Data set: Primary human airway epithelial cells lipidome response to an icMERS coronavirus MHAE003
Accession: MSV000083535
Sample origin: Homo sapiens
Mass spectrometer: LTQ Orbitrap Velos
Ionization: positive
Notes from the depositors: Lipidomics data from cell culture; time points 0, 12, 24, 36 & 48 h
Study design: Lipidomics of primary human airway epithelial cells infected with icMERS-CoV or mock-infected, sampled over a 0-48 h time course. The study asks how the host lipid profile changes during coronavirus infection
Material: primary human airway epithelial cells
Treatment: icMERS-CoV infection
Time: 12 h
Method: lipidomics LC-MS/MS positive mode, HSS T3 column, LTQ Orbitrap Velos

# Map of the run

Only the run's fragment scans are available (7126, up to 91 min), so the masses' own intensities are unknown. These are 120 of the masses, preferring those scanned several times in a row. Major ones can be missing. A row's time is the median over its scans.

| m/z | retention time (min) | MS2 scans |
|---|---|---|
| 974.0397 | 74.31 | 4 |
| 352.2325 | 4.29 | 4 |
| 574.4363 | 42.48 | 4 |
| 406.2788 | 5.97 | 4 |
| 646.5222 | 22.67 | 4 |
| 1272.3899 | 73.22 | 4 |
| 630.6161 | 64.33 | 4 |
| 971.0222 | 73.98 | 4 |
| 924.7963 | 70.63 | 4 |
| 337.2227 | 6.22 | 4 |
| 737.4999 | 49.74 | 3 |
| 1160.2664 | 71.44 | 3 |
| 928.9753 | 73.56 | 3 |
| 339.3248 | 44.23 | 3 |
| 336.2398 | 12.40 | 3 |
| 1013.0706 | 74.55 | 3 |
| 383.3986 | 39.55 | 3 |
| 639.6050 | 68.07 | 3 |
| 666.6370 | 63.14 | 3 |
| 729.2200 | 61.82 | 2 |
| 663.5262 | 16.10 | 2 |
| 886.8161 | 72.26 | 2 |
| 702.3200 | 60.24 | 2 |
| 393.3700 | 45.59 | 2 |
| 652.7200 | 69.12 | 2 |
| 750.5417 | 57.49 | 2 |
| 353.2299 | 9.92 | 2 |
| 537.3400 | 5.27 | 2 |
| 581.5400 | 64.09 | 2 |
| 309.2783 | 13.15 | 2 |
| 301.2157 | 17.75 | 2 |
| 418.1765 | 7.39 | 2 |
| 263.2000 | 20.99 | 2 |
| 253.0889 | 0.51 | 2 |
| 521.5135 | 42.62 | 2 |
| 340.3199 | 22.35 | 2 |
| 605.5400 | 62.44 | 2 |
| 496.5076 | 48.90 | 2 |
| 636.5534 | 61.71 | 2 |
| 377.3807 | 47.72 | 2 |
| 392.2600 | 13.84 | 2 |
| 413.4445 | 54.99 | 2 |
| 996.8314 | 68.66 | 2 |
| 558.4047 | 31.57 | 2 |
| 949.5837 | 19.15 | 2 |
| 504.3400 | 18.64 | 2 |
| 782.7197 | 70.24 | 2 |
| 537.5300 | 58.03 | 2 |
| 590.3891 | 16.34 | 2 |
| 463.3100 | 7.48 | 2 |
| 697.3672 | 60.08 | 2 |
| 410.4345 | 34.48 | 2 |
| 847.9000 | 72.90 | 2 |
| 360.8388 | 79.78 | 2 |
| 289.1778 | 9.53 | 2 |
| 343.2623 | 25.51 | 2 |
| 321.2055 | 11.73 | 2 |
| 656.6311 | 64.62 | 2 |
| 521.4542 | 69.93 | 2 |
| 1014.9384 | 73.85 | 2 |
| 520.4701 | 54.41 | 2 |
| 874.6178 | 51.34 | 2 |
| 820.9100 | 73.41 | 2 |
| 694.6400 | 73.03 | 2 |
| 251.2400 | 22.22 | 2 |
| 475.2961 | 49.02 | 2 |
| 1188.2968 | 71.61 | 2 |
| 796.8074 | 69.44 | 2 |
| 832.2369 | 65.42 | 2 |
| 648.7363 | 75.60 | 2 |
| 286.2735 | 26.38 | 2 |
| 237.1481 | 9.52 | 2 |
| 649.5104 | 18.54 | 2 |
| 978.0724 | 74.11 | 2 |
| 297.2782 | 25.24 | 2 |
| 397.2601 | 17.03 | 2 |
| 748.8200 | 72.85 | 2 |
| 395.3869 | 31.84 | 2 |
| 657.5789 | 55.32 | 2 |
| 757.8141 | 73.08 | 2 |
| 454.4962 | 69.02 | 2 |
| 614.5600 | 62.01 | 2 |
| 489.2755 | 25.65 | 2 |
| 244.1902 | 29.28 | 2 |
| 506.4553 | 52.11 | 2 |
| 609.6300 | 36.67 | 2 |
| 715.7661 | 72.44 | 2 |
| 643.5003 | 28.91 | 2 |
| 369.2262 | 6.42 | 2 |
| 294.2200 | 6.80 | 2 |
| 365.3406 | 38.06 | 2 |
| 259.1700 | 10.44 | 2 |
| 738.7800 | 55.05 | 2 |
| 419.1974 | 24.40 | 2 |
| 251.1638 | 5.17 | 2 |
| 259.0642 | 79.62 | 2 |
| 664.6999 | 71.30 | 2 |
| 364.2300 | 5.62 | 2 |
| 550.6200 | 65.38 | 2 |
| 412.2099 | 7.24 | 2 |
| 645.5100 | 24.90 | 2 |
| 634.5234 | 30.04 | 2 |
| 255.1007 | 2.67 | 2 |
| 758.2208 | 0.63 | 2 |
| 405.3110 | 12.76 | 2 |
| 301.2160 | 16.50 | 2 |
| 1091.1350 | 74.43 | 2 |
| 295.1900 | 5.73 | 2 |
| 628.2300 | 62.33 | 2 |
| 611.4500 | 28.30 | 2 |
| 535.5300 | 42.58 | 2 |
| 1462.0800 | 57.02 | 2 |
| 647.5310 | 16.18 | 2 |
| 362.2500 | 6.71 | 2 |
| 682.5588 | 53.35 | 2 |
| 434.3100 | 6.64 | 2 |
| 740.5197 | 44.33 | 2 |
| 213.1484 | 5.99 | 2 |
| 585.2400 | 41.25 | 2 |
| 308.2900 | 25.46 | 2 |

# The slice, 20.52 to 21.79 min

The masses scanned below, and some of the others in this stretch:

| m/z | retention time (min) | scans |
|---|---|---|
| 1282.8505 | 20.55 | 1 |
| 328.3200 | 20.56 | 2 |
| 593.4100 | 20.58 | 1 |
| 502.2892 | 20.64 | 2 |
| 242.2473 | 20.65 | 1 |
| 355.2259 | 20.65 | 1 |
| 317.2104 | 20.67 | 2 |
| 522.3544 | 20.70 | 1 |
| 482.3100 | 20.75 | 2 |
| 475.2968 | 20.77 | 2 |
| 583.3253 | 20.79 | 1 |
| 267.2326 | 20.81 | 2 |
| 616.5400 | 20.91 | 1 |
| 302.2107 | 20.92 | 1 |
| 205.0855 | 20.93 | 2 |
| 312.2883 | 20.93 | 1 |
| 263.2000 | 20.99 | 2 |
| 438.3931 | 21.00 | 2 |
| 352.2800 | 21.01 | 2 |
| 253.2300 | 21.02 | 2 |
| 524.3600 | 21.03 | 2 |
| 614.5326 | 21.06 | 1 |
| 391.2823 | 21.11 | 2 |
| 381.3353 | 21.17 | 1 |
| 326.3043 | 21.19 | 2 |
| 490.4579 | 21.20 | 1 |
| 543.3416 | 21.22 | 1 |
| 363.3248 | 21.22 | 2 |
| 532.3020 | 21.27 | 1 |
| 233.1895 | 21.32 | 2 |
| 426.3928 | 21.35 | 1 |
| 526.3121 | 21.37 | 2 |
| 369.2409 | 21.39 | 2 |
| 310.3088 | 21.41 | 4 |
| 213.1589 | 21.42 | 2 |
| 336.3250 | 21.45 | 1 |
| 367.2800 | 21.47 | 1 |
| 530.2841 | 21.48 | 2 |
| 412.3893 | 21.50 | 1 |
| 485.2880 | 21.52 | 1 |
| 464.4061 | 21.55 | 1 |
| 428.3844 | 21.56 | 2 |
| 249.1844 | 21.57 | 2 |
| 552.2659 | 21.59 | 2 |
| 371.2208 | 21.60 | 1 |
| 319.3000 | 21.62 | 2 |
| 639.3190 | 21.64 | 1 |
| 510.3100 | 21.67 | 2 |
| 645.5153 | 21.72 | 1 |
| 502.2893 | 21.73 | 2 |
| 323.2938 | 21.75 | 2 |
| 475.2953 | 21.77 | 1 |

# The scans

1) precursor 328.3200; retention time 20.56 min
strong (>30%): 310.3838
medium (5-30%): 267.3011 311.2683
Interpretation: Composition C20H42NO2+; not identified further. Some main peaks are unassigned, so the spectrum may be mixed.

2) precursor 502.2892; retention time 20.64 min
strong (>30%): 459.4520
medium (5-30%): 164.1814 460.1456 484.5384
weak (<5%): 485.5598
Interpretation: Composition C23H46NNaO7P+; not identified further. This scan alone may not settle the call. Some main peaks are unassigned, so the spectrum may be mixed.

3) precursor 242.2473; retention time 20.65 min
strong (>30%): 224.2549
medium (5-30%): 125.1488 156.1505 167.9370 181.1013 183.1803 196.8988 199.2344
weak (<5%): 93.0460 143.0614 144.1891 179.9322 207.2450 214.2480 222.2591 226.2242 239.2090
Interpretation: Best ion formula, uncertain: C15H32NO+. This scan alone may not settle the call. Some main peaks are unassigned, so the spectrum may be mixed.

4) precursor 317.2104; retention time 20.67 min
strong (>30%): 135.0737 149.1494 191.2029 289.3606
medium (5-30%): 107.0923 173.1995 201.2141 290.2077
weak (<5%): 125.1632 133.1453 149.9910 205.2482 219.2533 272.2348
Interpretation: Composition C20H29O3+; not identified further. This scan alone may not settle the call. Some main peaks are unassigned, so the spectrum may be mixed.

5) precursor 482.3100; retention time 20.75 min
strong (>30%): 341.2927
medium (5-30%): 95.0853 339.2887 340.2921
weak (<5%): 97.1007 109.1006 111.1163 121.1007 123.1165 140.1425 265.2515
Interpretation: Losses from the precursor: C2H8NO4P to 341.2927. Fragments with one fitting formula: 95.0853 C7H11+. No formula scored well. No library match.

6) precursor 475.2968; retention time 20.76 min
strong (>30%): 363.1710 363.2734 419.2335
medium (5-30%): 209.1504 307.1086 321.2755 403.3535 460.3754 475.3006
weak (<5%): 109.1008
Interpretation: Best ion formula, uncertain: C27H43N2O3S+. Estimated probability 0.63.
Fragment ions:
- 307.1086 C15H19N2O3S+
- 363.1710 C19H27N2O3S+
- 363.2734 C23H39OS+
- 419.2335 C23H35N2O3S+
- 475.3006 C27H43N2O3S+ precursor
Structure candidates for C27H42N2O3S [M+H]+, most likely first:
- CCCCCCCCOc1ccc(C=C2SC(=NCCCC)N(CCCC)C2=O)cc1OC: 0.24
- something else: 0.76

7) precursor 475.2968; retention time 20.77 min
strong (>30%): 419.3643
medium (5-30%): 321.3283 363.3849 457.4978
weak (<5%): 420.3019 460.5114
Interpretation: Best ion formula, uncertain: C28H44O4P+. This scan alone may not settle the call. Some main peaks are unassigned, so the spectrum may be mixed.

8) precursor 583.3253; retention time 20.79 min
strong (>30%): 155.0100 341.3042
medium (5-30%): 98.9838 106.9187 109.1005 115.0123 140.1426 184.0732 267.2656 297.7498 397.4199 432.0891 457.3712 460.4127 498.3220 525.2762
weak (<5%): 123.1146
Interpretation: A weak lead: LPI 18:0, C27H53O12P, [M+H-H2O]+. This scan alone may not settle the call. Estimated probability 0.53.
Fragment ions:
- 98.9838 H4O4P+
- 109.1005 C8H13+
- 155.0100 C3H8O5P+
- 341.3042 C21H41O3+

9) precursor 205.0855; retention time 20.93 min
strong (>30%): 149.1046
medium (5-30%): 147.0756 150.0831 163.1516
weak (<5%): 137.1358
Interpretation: Composition C12H13O3+; not identified further. This scan alone may not settle the call. Some main peaks are unassigned, so the spectrum may be mixed.

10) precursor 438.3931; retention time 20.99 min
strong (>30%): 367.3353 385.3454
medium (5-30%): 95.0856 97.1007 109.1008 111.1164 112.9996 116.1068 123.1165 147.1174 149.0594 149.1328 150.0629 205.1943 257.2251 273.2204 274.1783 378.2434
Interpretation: Best ion formula, uncertain: C27H52NO3+. Estimated probability 0.78.
Fragment ions:
- 95.0856 C7H11+
- 97.1007 C7H13+
- 109.1008 C8H13+
- 111.1164 C8H15+
- 123.1165 C9H15+
- 147.1174 C11H15+
- 149.0594 C9H9O2+
- 149.1328 C11H17+
- 205.1943 C15H25+
- 367.3353 C27H43+
- 385.3454 C27H45O+

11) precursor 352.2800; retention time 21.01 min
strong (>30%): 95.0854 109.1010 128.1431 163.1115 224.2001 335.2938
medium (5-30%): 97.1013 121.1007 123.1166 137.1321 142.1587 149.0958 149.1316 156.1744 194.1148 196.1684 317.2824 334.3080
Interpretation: Fragments with one fitting formula: 156.1744 C10H22N+, 149.1316 C11H17+, 142.1587 C9H20N+, 137.1321 C10H17+, 128.1431 C8H18N+, 123.1166 C9H15+, 121.1007 C9H13+, 109.1010 C8H13+, 97.1013 C7H13+, 95.0854 C7H11+. No formula scored well. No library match.

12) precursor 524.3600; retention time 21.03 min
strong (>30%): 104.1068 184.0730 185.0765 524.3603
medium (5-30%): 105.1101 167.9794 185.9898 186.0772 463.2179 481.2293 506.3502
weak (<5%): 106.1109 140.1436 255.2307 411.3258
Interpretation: Best ion formula, uncertain: C26H53NO7P+. Estimated probability 0.90. Likely class: Glycerophospholipids. The selected precursor is its M+2 isotope peak.

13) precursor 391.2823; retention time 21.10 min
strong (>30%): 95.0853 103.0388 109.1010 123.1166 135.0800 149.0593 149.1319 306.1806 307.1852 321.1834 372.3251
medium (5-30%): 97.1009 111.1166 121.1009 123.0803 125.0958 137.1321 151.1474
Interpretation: Ion C24H39O4+, likely [M+H]+ of C24H38O4; structure open. This scan alone may not settle the call. Estimated probability 0.78.
Fragment ions:
- 95.0853 C7H11+
- 97.1009 C7H13+
- 103.0388 C4H7O3+
- 109.1010 C8H13+
- 111.1166 C8H15+
- 121.1009 C9H13+
- 123.0803 C8H11O+
- 123.1166 C9H15+
- 125.0958 C8H13O+
- 135.0800 C9H11O+
- 137.1321 C10H17+
- 149.0593 C9H9O2+
- 149.1319 C11H17+
- 151.1474 C11H19+
- 306.1806 C18H26O4+•

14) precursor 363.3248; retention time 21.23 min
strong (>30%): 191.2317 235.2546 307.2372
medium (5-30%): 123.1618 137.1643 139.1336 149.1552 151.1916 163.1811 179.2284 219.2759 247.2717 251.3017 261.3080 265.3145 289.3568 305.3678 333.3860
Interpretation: Best ion formula, uncertain: C24H43O2+. This scan alone may not settle the call. Some main peaks are unassigned, so the spectrum may be mixed.

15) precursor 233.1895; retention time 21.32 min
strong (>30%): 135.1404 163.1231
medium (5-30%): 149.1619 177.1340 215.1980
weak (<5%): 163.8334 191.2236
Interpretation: Composition C16H25O+; not identified further. This scan alone may not settle the call. Some main peaks are unassigned, so the spectrum may be mixed.

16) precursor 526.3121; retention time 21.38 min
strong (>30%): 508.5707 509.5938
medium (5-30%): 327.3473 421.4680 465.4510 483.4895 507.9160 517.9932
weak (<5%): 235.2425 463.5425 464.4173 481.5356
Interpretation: Composition C24H49NO9P+; not identified further. This scan alone may not settle the call. Some main peaks are unassigned, so the spectrum may be mixed.

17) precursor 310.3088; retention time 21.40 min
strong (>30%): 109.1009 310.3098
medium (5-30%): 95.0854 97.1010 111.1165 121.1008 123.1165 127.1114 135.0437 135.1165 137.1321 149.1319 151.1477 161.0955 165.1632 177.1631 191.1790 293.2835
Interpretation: Best ion formula, uncertain: C20H40NO+. Estimated probability 0.55.
Fragment ions:
- 95.0854 C7H11+
- 97.1010 C7H13+
- 109.1009 C8H13+
- 111.1165 C8H15+
- 121.1008 C9H13+
- 123.1165 C9H15+
- 127.1114 C8H15O+
- 135.1165 C10H15+
- 137.1321 C10H17+
- 149.1319 C11H17+
- 151.1477 C11H19+
- 165.1632 C12H21+
- 293.2835 C20H37O+
- 310.3098 C20H40NO+ precursor

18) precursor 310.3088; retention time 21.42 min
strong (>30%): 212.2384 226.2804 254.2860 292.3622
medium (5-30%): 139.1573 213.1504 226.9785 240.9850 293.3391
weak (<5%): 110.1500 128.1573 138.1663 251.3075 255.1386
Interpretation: Best ion formula, uncertain: C20H40NO+. This scan alone may not settle the call.

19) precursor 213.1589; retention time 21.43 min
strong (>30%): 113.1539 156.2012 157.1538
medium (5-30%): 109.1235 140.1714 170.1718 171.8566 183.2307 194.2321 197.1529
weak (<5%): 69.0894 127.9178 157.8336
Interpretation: Best ion formula, uncertain: C11H21N2O2+. Some main peaks are unassigned, so the spectrum may be mixed.

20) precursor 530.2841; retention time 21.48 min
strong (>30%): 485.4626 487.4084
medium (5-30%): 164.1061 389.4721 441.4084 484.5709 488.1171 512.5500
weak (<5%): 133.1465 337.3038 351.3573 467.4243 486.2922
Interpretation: Composition C24H46NNaO8P+; not identified further. This scan alone may not settle the call. Some main peaks are unassigned, so the spectrum may be mixed.

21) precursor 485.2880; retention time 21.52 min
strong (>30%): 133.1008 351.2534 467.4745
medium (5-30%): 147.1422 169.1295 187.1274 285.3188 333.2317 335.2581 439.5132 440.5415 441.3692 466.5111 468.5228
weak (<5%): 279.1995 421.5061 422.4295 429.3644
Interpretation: Likely CCCc1ccc(C2OC(C(O)CO)C3OC(c4ccc(CCC)cc4)OC(CCC)C3O2)cc1 (C29H40O6, [M+H]+). Estimated probability 0.73.
Fragment ions:
- 133.1008 C10H13+
- 335.2581 C21H35O3+
- 351.2534 C21H35O4+
Structure candidates for C29H40O6 [M+H]+, most likely first:
- CCCc1ccc(C2OC(C(O)CO)C3OC(c4ccc(CCC)cc4)OC(CCC)C3O2)cc1: 0.73
- something else: 0.27

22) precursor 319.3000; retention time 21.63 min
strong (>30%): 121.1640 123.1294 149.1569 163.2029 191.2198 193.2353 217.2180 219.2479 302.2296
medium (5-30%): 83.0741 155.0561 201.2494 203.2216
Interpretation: Composition C22H39O+; not identified further. This scan alone may not settle the call. Some main peaks are unassigned, so the spectrum may be mixed.

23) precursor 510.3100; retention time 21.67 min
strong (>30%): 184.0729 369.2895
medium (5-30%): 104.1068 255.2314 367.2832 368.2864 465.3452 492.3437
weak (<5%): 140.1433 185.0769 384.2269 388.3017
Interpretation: Losses from the precursor: C2H8NO4P to 369.2895. Fragments with one fitting formula: 104.1068 C5H14NO+. No formula scored well. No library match.

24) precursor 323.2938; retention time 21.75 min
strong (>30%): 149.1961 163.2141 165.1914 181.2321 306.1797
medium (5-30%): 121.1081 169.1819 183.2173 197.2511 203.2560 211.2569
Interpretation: Composition C21H39O2+; not identified further. This scan alone may not settle the call. Some main peaks are unassigned, so the spectrum may be mixed.

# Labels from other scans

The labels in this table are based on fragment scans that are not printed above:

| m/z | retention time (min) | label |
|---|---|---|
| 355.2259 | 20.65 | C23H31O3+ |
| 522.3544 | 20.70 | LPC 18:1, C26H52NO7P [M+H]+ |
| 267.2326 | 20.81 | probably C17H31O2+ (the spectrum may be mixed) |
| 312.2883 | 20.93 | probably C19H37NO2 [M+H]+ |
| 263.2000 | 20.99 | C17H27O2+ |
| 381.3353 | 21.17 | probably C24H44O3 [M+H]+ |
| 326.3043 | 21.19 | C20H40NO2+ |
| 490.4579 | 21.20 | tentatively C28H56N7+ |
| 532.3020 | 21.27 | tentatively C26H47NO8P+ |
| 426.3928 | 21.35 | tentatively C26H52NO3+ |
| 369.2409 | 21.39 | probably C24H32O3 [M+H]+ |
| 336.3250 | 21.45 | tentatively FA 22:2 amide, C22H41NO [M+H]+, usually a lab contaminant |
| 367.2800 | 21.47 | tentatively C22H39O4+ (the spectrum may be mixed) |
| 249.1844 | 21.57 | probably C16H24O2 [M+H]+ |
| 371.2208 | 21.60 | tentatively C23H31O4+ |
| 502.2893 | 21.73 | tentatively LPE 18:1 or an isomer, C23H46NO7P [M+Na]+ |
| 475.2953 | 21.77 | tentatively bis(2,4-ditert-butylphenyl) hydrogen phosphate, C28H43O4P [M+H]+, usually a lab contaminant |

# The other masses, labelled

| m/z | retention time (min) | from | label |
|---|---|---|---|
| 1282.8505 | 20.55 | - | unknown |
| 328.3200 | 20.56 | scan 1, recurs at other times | probably C20H42NO2+ (the spectrum may be mixed) (perhaps background, or a peak's tail) |
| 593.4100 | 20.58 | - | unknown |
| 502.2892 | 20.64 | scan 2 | probably C23H46NNaO7P+ (the spectrum may be mixed) |
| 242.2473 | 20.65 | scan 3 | tentatively C15H32NO+ (the spectrum may be mixed) |
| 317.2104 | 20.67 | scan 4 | probably C20H29O3+ (the spectrum may be mixed) |
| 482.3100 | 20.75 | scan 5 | unknown |
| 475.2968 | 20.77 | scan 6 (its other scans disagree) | tentatively C27H43N2O3S+ |
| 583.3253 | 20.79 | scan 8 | tentatively LPI 18:0, C27H53O12P [M+H-H2O]+ |
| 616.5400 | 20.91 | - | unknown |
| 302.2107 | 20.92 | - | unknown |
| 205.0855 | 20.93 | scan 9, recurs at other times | probably C12H13O3+ (the spectrum may be mixed) (perhaps background, or a peak's tail) |
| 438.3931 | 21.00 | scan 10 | tentatively C27H52NO3+ |
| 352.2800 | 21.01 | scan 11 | unknown |
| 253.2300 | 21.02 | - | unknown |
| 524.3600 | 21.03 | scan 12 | perhaps an isotope peak of C26H53NO7P+ |
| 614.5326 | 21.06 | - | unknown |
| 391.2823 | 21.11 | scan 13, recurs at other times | probably C24H38O4 [M+H]+ (perhaps background, or a peak's tail) |
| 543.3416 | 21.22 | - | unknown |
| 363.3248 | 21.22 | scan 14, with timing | probably [M+H-H2O]+ of the molecule that gives 381.3353 (C24H44O3) |
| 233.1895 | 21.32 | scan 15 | probably C16H25O+ (the spectrum may be mixed) |
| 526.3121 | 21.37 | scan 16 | probably C24H49NO9P+ (the spectrum may be mixed) |
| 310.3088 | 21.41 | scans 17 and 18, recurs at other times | tentatively C20H40NO+ (perhaps background, or a peak's tail) |
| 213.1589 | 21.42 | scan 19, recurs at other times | tentatively C11H21N2O2+ (the spectrum may be mixed) (perhaps background, or a peak's tail) |
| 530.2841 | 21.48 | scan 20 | probably C24H46NNaO8P+ (the spectrum may be mixed) |
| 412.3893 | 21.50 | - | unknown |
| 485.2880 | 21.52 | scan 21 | likely CCCc1ccc(C2OC(C(O)CO)C3OC(c4ccc(CCC)cc4)OC(CCC)C3O2)cc1, C29H40O6 [M+H]+ |
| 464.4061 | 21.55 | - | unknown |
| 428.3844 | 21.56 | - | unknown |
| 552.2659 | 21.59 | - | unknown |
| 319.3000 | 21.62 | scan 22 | probably C22H39O+ (the spectrum may be mixed) |
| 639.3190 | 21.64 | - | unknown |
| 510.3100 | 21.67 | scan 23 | unknown |
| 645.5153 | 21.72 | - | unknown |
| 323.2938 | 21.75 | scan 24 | probably C21H39O2+ (the spectrum may be mixed) |

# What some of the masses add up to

- At 21.17 min, 2 masses probably come from one molecule, C24H44O3: 381.3353 [M+H]+ and 363.3248 [M+H-H2O]+.